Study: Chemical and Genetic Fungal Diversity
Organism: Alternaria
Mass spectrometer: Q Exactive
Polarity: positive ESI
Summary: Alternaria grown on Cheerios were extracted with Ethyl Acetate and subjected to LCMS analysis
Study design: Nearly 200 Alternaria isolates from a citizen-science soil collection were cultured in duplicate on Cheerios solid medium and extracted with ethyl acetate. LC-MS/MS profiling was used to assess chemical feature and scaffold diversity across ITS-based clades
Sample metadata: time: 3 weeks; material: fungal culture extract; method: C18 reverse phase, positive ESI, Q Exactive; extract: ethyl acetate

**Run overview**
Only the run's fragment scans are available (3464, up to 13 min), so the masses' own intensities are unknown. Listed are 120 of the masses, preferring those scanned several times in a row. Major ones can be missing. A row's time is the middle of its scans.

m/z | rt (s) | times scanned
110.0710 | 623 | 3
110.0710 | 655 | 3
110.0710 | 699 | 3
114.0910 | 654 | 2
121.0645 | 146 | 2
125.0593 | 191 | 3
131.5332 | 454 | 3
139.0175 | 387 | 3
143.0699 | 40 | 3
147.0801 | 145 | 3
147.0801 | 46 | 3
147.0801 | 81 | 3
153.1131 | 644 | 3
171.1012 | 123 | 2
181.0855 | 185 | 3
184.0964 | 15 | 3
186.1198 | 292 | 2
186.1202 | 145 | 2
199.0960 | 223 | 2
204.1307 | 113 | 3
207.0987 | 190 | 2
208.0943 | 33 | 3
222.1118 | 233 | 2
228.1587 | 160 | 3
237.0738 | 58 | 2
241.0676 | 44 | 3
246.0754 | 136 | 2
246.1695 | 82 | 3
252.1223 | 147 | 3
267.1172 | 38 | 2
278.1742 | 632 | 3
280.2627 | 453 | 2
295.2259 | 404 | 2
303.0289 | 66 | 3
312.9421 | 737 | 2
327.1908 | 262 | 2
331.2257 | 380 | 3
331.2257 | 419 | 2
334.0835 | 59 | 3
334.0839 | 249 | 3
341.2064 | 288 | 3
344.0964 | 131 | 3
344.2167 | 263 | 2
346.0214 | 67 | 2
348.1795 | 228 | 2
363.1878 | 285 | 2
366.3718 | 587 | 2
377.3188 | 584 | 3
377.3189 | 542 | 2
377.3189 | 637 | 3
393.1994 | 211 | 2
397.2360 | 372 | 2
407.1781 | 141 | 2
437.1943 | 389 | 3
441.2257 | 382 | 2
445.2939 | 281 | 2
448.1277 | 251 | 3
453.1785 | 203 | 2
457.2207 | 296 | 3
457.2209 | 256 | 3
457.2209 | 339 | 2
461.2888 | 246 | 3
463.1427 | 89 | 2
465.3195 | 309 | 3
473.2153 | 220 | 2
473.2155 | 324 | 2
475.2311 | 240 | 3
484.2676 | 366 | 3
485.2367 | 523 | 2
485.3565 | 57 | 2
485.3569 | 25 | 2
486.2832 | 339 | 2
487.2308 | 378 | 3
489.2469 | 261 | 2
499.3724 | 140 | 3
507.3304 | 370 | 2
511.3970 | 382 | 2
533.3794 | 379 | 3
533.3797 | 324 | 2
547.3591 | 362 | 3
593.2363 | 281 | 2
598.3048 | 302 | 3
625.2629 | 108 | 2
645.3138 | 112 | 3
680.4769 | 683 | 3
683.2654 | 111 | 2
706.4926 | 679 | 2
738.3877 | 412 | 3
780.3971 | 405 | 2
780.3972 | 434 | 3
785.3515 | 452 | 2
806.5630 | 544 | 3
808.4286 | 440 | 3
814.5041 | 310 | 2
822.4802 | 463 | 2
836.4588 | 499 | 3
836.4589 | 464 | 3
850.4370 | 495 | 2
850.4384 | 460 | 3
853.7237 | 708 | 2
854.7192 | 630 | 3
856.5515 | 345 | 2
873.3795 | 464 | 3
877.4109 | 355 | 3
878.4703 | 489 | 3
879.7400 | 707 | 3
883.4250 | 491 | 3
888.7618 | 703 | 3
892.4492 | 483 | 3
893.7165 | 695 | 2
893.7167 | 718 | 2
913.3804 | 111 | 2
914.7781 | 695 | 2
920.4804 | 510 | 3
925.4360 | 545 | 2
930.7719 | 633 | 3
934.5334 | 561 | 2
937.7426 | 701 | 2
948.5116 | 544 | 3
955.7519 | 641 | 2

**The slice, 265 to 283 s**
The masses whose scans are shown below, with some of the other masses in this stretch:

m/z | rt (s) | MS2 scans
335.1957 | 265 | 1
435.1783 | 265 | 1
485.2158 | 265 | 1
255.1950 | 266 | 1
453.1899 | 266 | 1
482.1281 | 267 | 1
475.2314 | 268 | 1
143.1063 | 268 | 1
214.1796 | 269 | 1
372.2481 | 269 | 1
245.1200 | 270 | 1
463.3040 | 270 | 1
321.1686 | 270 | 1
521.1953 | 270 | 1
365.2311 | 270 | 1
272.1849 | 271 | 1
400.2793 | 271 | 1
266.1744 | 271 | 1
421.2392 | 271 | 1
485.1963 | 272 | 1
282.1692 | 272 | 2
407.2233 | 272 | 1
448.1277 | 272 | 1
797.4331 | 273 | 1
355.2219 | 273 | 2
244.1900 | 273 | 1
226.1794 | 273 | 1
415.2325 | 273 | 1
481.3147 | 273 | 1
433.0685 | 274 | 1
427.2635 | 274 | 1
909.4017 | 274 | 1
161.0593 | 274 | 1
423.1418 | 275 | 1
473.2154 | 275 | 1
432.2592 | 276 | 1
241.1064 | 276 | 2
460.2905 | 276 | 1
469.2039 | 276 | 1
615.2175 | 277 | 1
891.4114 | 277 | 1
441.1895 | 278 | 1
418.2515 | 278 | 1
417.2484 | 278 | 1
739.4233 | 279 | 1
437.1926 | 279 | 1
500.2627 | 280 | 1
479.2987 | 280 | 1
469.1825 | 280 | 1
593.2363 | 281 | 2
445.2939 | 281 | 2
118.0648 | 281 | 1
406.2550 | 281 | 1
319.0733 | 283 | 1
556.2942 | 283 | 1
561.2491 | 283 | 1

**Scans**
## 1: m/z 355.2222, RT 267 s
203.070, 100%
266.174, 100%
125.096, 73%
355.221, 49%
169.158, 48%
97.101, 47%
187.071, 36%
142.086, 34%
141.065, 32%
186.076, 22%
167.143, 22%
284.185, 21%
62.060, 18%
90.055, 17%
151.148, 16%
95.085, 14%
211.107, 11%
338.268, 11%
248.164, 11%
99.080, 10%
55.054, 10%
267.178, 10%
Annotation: Ion formula probably C18H31N2O5+. A better scan would help confirm this. Estimated probability 0.63.
Assigned peaks:
  m/z 355.221 precursor
  m/z 284.185 C15H26NO4+ loss of C3H5NO
  m/z 266.174 C15H24NO3+ loss of C3H7NO2
  m/z 248.164 C15H22NO2+
  m/z 211.107 C10H15N2O3+
  m/z 187.071 C7H11N2O4+
  m/z 186.076 C8H12NO4+
  m/z 169.158 C11H21O+
  m/z 167.143 C11H19O+
  m/z 151.148 C11H19+
  m/z 142.086 C7H12NO2+
  m/z 141.065 C6H9N2O2+
  m/z 125.096 C8H13O+
  m/z 99.080 C6H11O+
  m/z 97.101 C7H13+
  m/z 95.085 C7H11+
  m/z 90.055 C3H8NO2+
  m/z 62.060 C2H8NO+
  m/z 55.054 C4H7+
Structure candidates for C18H30N2O5 [M+H]+, most likely first:
  CCC(C)C1OC(=O)C(C)NC(=O)CN(C)C(=O)C(C)(C)C(=O)C1C: 11%
  other: 89%

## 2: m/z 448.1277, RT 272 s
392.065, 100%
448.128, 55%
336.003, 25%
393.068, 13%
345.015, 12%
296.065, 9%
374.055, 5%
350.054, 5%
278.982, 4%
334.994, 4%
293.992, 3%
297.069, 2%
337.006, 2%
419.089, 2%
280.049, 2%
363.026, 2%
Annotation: Reads as metal adduct ion. Estimated probability 0.50.

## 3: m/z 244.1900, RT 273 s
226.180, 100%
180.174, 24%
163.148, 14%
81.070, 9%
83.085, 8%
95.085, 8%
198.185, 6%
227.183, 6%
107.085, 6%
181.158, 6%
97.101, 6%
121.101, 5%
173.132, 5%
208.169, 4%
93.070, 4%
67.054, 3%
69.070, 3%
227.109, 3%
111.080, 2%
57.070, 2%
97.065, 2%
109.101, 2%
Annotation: C13H26NO3+; most likely C13H25NO3 as [M+H]+. No structure assigned. Estimated probability 0.98.
Assigned peaks:
  m/z 226.180 C13H24NO2+ loss of H2O
  m/z 198.185 C12H24NO+ loss of CH2O2
  m/z 181.158 C12H21O+ loss of CH5NO2
  m/z 180.174 C12H22N+ loss of CH2O2 + H2O
  m/z 173.132 C13H17+
  m/z 163.148 C12H19+
  m/z 121.101 C9H13+
  m/z 107.085 C8H11+
  m/z 97.101 C7H13+
  m/z 95.085 C7H11+
  m/z 83.085 C6H11+
  m/z 81.070 C6H9+
Structure candidates for C13H25NO3 [M+H]+, most likely first:
  13-amino-13-oxotridecanoic acid, NC(=O)CCCCCCCCCCCC(=O)O (in silico): 21%
  other: 79%

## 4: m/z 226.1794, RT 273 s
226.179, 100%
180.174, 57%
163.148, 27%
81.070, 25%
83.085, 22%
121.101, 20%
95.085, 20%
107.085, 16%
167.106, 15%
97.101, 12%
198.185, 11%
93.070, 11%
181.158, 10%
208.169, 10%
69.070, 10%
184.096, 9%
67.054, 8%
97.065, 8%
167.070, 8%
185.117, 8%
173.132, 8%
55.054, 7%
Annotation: Comes out with scan 3, and the two masses fit one molecule, C13H25NO3, as [M+H]+ there and [M+H-H2O]+ here. So this ion is probably C13H24NO2+.
Assigned peaks:
  m/z 226.179 precursor
  m/z 181.158 C12H21O+ loss of CH3NO
  m/z 180.174 C12H22N+ loss of CH2O2
  m/z 163.148 C12H19+ loss of CH5NO2
  m/z 121.101 C9H13+
  m/z 107.085 C8H11+
  m/z 97.101 C7H13+
  m/z 97.065 C6H9O+
  m/z 95.085 C7H11+
  m/z 93.070 C7H9+
  m/z 83.085 C6H11+
  m/z 81.070 C6H9+
  m/z 69.070 C5H9+
  m/z 67.054 C5H7+
  m/z 55.054 C4H7+

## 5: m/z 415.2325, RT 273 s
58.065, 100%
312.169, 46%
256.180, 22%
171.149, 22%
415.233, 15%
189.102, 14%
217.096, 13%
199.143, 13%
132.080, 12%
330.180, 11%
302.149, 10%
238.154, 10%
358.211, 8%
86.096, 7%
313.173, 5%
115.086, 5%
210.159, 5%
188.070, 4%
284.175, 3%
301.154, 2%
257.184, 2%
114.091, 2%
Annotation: Neutral formula C22H30N4O4 ([M+H]+); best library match Tentoxin, SMILES CC(C)CC1NC(=O)C(C)N(C)C(=O)CNC(=O)C(=Cc2ccccc2)N(C)C1=O. Regioisomers cannot be ruled out by MS2. Belongs to Organic acids and derivatives > Carboxylic acids and derivatives.
Assigned peaks:
  m/z 415.233 precursor
  m/z 358.211 C20H28N3O3+ loss of C2H3NO
  m/z 330.180 C18H24N3O3+ loss of C4H7NO
  m/z 312.169 C18H22N3O2+
  m/z 302.149 C16H20N3O3+
  m/z 301.154 C17H21N2O3+
  m/z 284.175 C17H22N3O+
  m/z 256.180 C16H22N3+
  m/z 238.154 C12H20N3O2+
  m/z 217.096 C12H13N2O2+
  m/z 210.159 C11H20N3O+
  m/z 199.143 C10H19N2O2+
  m/z 189.102 C11H13N2O+
  m/z 188.070 C11H10NO2+
  m/z 171.149 C9H19N2O+
  m/z 132.080 C9H10N+
  m/z 115.086 C5H11N2O+
  m/z 114.091 C6H12NO+
  m/z 86.096 C5H12N+
  m/z 58.065 C3H8N+

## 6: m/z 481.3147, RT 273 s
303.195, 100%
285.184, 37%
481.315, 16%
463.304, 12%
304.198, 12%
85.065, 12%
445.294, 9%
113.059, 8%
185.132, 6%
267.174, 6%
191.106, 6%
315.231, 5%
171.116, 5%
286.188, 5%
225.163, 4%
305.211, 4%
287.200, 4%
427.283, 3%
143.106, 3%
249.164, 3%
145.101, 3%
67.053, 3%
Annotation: C27H45O7+; most likely C27H44O7 as [M+H]+. No structure assigned. Estimated probability 0.92. Class: Steroids and steroid derivatives.
Assigned peaks:
  m/z 481.315 precursor
  m/z 463.304 C27H43O6+ loss of H2O
  m/z 445.294 C27H41O5+ loss of 2 H2O
  m/z 315.231 C21H31O2+
  m/z 305.211 C19H29O3+
  m/z 303.195 C19H27O3+
  m/z 225.163 C17H21+
  m/z 191.106 C12H15O2+
  m/z 185.132 C14H17+
  m/z 171.116 C13H15+
  m/z 113.059 C6H9O2+
  m/z 85.065 C5H9O+

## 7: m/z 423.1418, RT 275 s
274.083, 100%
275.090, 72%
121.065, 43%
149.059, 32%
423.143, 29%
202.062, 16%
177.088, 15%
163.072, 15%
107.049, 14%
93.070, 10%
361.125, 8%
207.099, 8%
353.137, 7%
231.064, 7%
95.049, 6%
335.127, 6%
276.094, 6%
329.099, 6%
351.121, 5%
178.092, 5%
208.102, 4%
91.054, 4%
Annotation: Small ions: 121.065 C8H9O+, 107.049 C7H7O+, 95.049 C6H7O+, 93.070 C7H9+.

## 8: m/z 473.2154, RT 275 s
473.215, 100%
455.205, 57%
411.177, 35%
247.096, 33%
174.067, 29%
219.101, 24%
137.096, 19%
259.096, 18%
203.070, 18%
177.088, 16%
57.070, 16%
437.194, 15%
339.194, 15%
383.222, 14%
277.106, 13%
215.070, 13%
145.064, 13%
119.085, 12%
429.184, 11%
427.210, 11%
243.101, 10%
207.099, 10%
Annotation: Ion formula C26H33O8+; adduct and structure open. Estimated probability 0.93.
Assigned peaks:
  m/z 473.215 precursor
  m/z 455.205 C26H31O7+ loss of H2O
  m/z 437.194 C26H29O6+ loss of 2 H2O
  m/z 427.210 C25H31O6+ loss of CH2O2
  m/z 339.194 C22H27O3+
  m/z 277.106 C15H17O5+
  m/z 259.096 C15H15O4+
  m/z 247.096 C14H15O4+
  m/z 243.101 C15H15O3+
  m/z 219.101 C13H15O3+
  m/z 215.070 C13H11O3+
  m/z 203.070 C12H11O3+
  m/z 174.067 C11H10O2+•
  m/z 145.064 C10H9O+
  m/z 137.096 C9H13O+
  m/z 119.085 C9H11+
  m/z 57.070 C4H9+

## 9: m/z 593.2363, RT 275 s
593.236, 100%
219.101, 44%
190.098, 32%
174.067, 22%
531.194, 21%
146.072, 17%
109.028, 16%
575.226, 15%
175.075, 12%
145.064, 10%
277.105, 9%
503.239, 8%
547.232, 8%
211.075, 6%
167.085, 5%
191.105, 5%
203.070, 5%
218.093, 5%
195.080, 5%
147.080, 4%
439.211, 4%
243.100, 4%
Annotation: Mass differences fit H2O to 575.226, CH2O2 to 547.232. Small ions: 109.028 C6H5O2+. Ranked ion formulas (unconfirmed): C34H33N4O6+ 0.15.

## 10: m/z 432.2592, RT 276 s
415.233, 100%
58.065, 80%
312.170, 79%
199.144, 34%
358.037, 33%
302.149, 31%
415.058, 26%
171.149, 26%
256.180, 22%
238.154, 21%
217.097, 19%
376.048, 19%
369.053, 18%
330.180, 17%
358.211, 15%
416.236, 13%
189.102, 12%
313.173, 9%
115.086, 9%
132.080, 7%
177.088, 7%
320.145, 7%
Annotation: Comes out with scan 5, and the two masses fit one molecule, C22H30N4O4, as [M+H]+ there and [M+NH4]+ here. [M+NH4]+ of C22H30N4O4; a weak lead is Tentoxin, CC(C)CC1NC(=O)C(C)N(C)C(=O)CNC(=O)C(=Cc2ccccc2)N(C)C1=O or something close to it. Estimated probability 0.66. Class: Carboxylic acids and derivatives.
Assigned peaks:
  m/z 415.233 C22H31N4O4+ loss of NH3
  m/z 358.211 C20H28N3O3+ loss of C2H6N2O
  m/z 330.180 C18H24N3O3+
  m/z 312.170 C18H22N3O2+
  m/z 302.149 C16H20N3O3+
  m/z 256.180 C16H22N3+
  m/z 238.154 C12H20N3O2+
  m/z 217.097 C12H13N2O2+
  m/z 199.144 C10H19N2O2+
  m/z 189.102 C11H13N2O+
  m/z 171.149 C9H19N2O+
  m/z 132.080 C9H10N+
  m/z 115.086 C5H11N2O+
  m/z 58.065 C3H8N+

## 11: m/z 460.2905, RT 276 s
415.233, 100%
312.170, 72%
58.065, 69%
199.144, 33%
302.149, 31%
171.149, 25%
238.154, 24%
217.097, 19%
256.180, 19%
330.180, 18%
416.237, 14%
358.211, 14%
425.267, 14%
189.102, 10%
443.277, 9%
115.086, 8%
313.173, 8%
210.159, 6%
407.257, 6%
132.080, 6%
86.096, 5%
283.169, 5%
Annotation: Mass differences fit C2H7N to 415.233. Small ions: 171.149 C9H19N2O+, 132.080 C9H10N+, 115.086 C5H11N2O+, 86.096 C5H12N+, 58.065 C3H8N+. Ranked ion formulas (unconfirmed): C24H38N5O4+ 0.22.

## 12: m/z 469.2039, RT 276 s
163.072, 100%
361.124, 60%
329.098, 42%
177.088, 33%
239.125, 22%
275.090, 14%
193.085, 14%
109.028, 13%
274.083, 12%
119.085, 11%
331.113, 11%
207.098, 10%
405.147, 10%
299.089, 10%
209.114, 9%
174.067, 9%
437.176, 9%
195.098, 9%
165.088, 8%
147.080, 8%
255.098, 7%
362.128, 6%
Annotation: Small ions: 119.085 C9H11+, 109.028 C6H5O2+.

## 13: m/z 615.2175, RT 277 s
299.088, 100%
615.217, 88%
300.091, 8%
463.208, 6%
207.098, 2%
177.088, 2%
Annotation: Ranked ion formulas (unconfirmed): C33H36NaO10+ 0.35.

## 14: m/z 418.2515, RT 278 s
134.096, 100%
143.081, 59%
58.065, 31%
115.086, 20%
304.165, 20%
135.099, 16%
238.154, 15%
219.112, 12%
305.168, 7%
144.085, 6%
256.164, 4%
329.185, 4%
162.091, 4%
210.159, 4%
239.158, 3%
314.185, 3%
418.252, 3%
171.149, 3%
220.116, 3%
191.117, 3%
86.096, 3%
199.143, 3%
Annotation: C22H33N4O4+; most likely C22H32N4O4 as [M+H]+. No structure assigned. Estimated probability 0.90. Class: Carboxylic acids and derivatives. What was isolated is the M+1 isotope of that ion.

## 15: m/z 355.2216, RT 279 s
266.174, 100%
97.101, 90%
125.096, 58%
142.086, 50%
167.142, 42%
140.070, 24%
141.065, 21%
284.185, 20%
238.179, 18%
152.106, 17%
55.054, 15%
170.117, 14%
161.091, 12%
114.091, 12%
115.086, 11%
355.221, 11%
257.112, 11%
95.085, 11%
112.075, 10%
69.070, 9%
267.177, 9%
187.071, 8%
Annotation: C18H31N2O5+; most likely C18H30N2O5 as [M+H]+. No structure assigned. Estimated probability 0.71.
Assigned peaks:
  m/z 355.221 precursor
  m/z 284.185 C15H26NO4+ loss of C3H5NO
  m/z 266.174 C15H24NO3+ loss of C3H7NO2
  m/z 257.112 C11H17N2O5+ loss of C7H14
  m/z 238.179 C14H24NO2+
  m/z 187.071 C7H11N2O4+
  m/z 170.117 C9H16NO2+
  m/z 167.142 C11H19O+
  m/z 161.091 C6H13N2O3+
  m/z 152.106 C9H14NO+
  m/z 142.086 C7H12NO2+
  m/z 141.065 C6H9N2O2+
  m/z 140.070 C7H10NO2+
  m/z 125.096 C8H13O+
  m/z 115.086 C5H11N2O+
  m/z 114.091 C6H12NO+
  m/z 112.075 C6H10NO+
  m/z 97.101 C7H13+
  m/z 95.085 C7H11+
  m/z 69.070 C5H9+
  m/z 55.054 C4H7+
Structure candidates for C18H30N2O5 [M+H]+, most likely first:
  CCC(C)C1OC(=O)C(C)NC(=O)CN(C)C(=O)C(C)(C)C(=O)C1C: 20%
  other: 80%

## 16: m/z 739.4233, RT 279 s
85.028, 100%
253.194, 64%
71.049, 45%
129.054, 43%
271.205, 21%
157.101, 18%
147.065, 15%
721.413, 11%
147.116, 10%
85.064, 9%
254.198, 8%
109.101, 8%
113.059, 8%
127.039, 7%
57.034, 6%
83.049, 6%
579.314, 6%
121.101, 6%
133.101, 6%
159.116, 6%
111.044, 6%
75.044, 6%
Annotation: [M+H]+ of C39H62O13; a weak lead is CC1OC(OC2C(OC3CCC4(C)C(=CCC5C4CCC4(C)C5CC5OC6(CCC(CO)CO6)C(C)C54)C3)OC(CO)C(O)C2O)C(O)C(O)C1O or something close to it. Estimated probability 0.52. Class: Steroids and steroid derivatives.
Assigned peaks:
  m/z 721.413 C39H61O12+ loss of H2O
  m/z 579.314 C31H47O10+
  m/z 271.205 C19H27O+
  m/z 253.194 C19H25+
  m/z 159.116 C12H15+
  m/z 157.101 C12H13+
  m/z 147.116 C11H15+
  m/z 147.065 C6H11O4+
  m/z 133.101 C10H13+
  m/z 129.054 C6H9O3+
  m/z 127.039 C6H7O3+
  m/z 121.101 C9H13+
  m/z 113.059 C6H9O2+
  m/z 111.044 C6H7O2+
  m/z 109.101 C8H13+
  m/z 85.064 C5H9O+
  m/z 85.028 C4H5O2+
  m/z 83.049 C5H7O+
  m/z 75.044 C3H7O2+
  m/z 71.049 C4H7O+
  m/z 57.034 C3H5O+

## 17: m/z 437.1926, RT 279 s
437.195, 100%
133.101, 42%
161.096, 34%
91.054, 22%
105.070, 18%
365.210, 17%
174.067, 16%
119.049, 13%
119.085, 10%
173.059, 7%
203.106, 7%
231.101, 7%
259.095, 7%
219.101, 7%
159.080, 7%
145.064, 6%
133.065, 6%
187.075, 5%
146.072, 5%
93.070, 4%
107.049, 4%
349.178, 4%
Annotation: Small ions: 133.101 C10H13+, 119.085 C9H11+, 107.049 C7H7O+, 105.070 C8H9+, 93.070 C7H9+, 91.054 C7H7+. Ranked ion formulas (unconfirmed): C24H30NaO6+ 0.17.

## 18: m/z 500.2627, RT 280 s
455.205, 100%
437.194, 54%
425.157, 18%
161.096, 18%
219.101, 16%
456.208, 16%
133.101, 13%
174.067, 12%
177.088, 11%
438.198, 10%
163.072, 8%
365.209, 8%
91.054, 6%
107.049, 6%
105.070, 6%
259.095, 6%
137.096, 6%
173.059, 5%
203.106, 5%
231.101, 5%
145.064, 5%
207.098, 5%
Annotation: Mass differences fit C2H7N to 455.205. Small ions: 137.096 C9H13O+, 133.101 C10H13+, 107.049 C7H7O+, 105.070 C8H9+, 91.054 C7H7+. Ranked ion formulas (unconfirmed): C28H38NO7+ 0.47.

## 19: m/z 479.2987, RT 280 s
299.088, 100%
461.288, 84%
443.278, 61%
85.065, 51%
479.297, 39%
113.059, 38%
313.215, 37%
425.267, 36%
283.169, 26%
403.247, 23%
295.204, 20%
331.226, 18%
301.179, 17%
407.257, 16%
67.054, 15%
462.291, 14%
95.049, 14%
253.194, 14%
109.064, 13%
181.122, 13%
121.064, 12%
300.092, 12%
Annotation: C27H43O7+; most likely C27H42O7 as [M+H]+. No structure assigned. Estimated probability 0.83. Class: Steroids and steroid derivatives.
Assigned peaks:
  m/z 479.297 precursor
  m/z 461.288 C27H41O6+ loss of H2O
  m/z 443.278 C27H39O5+ loss of 2 H2O
  m/z 425.267 C27H37O4+ loss of 3 H2O
  m/z 407.257 C27H35O3+
  m/z 403.247 C24H35O5+ loss of C3H8O2
  m/z 331.226 C21H31O3+
  m/z 313.215 C21H29O2+
  m/z 301.179 C19H25O3+
  m/z 253.194 C19H25+
  m/z 181.122 C11H17O2+
  m/z 121.064 C8H9O+
  m/z 113.059 C6H9O2+
  m/z 109.064 C7H9O+
  m/z 95.049 C6H7O+
  m/z 85.065 C5H9O+
  m/z 67.054 C5H7+

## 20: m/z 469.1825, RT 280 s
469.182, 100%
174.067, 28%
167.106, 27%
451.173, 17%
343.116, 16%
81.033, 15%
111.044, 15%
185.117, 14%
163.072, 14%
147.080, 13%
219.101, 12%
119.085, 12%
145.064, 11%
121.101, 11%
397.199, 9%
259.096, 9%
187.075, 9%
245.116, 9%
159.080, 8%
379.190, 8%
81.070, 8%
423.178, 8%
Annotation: C24H30NaO8+; most likely C24H30O8 as [M+Na]+. No structure assigned. A better scan would help confirm this. Estimated probability 0.88.
Assigned peaks:
  m/z 469.182 precursor
  m/z 423.178 C23H28NaO6+ loss of CH2O2
  m/z 343.116 C19H19O6+
  m/z 259.096 C15H15O4+
  m/z 245.116 C15H17O3+
  m/z 219.101 C13H15O3+
  m/z 187.075 C12H11O2+
  m/z 185.117 C10H17O3+
  m/z 174.067 C11H10O2+•
  m/z 167.106 C10H15O2+
  m/z 163.072 C8H12NaO2+
  m/z 159.080 C11H11O+
  m/z 147.080 C10H11O+
  m/z 145.064 C10H9O+
  m/z 121.101 C9H13+
  m/z 119.085 C9H11+
  m/z 111.044 C6H7O2+
  m/z 81.070 C6H9+
  m/z 81.033 C5H5O+

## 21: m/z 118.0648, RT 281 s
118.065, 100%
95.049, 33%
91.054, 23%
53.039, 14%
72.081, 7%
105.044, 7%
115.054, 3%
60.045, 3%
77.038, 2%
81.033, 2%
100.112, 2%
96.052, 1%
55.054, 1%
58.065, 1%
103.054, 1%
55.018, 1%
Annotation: Ion formula C8H8N+; adduct and structure open.

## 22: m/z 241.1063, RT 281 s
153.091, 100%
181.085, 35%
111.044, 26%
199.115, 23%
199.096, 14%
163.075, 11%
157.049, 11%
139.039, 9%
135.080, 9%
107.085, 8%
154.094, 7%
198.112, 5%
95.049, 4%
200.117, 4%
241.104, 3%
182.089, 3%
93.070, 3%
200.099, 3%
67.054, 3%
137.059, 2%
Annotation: C12H17O5+; most likely C12H16O5 as [M+H]+. No structure assigned. Estimated probability 0.90.
Assigned peaks:
  m/z 241.104 precursor
  m/z 199.096 C10H15O4+ loss of C2H2O
  m/z 181.085 C10H13O3+ loss of C2H4O2
  m/z 163.075 C10H11O2+ loss of C2H6O3
  m/z 157.049 C7H9O4+ loss of C5H8O
  m/z 153.091 C9H13O2+ loss of C3H4O3
  m/z 139.039 C7H7O3+
  m/z 135.080 C9H11O+
  m/z 111.044 C6H7O2+
  m/z 107.085 C8H11+

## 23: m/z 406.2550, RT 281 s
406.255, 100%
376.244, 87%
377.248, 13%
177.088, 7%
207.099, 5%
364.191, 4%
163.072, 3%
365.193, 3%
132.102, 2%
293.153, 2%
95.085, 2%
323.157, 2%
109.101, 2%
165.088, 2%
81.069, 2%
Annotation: Ion formula probably C21H37NNaO5+. Estimated probability 0.82.
Assigned peaks:
  m/z 406.255 precursor
  m/z 376.244 C20H35NNaO4+ loss of CH2O
  m/z 207.099 C10H16NaO3+
  m/z 177.088 C9H14NaO2+

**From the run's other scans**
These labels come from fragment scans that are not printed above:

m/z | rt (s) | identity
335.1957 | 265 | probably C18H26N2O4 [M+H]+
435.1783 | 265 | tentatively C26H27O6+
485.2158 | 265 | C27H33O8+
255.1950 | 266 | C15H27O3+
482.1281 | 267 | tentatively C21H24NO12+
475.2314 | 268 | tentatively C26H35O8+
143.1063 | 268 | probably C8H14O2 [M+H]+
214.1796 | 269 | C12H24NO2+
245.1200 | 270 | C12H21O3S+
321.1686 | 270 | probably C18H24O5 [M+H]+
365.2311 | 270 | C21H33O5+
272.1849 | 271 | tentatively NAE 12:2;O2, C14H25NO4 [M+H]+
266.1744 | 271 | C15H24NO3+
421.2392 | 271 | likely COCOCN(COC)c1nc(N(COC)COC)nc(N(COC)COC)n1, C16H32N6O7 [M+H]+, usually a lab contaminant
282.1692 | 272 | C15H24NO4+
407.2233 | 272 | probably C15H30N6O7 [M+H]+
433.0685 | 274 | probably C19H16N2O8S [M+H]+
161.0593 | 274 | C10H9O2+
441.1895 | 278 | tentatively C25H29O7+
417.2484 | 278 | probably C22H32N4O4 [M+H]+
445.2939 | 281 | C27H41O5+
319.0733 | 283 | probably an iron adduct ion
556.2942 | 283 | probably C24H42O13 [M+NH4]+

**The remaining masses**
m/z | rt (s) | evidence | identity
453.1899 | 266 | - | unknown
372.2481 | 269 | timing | probably [M+NH4]+ of the molecule that gives 355.2219 (C18H30N2O5)
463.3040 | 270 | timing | probably [M+H-H2O]+ of the molecule that gives 481.3147 (C27H44O7)
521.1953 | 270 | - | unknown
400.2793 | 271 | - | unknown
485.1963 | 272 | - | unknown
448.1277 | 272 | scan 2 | probably a metal adduct ion
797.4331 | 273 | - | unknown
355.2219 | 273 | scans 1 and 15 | probably C18H30N2O5 [M+H]+
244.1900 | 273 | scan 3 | probably C13H25NO3 [M+H]+
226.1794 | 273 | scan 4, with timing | probably [M+H-H2O]+ of the molecule that gives 244.1900 (C13H25NO3)
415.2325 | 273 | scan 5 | putatively Tentoxin or an isomer, C22H30N4O4 [M+H]+
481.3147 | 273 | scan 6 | probably C27H44O7 [M+H]+
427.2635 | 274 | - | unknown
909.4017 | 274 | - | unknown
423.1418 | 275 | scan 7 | unknown
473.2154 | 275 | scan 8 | C26H33O8+
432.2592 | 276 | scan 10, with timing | probably [M+NH4]+ of the molecule that gives 415.2325 (putatively Tentoxin or an isomer)
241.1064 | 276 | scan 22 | probably C12H16O5 [M+H]+
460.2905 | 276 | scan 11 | unknown
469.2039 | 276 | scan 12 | unknown
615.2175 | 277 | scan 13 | unknown
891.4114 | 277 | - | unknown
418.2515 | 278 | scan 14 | perhaps an isotope peak of C22H33N4O4+
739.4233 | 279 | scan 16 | tentatively CC1OC(OC2C(OC3CCC4(C)C(=CCC5C4CCC4(C)C5CC5OC6(CCC(CO)CO6)C(C)C54)C3)OC(CO)C(O)C2O)C(O)C(O)C1O or an isomer, C39H62O13 [M+H]+
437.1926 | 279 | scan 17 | unknown
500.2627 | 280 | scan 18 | unknown
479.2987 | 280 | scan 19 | probably C27H42O7 [M+H]+
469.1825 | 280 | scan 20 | probably C24H30O8 [M+Na]+
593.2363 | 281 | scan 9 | unknown
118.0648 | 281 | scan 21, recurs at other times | probably C8H8N+ (perhaps background, or a peak's tail)
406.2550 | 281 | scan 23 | tentatively C21H37NNaO5+
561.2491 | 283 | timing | probably [M+Na]+ of the molecule that gives 556.2942 (C24H42O13)

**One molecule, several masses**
- At 273 s, 2 masses probably come from one molecule, C18H30N2O5: 355.2219 [M+H]+ and 372.2481 [M+NH4]+.
- At 273 s, 2 masses probably come from one molecule, C13H25NO3: 244.1900 [M+H]+ and 226.1794 [M+H-H2O]+.
- At 273 s, 2 masses probably come from one molecule, putatively Tentoxin or an isomer (C22H30N4O4): 415.2325 [M+H]+ and 432.2592 [M+NH4]+.
- At 273 s, 2 masses probably come from one molecule, C27H44O7: 481.3147 [M+H]+ and 463.3040 [M+H-H2O]+.
- At 283 s, 2 masses probably come from one molecule, C24H42O13: 556.2942 [M+NH4]+ and 561.2491 [M+Na]+.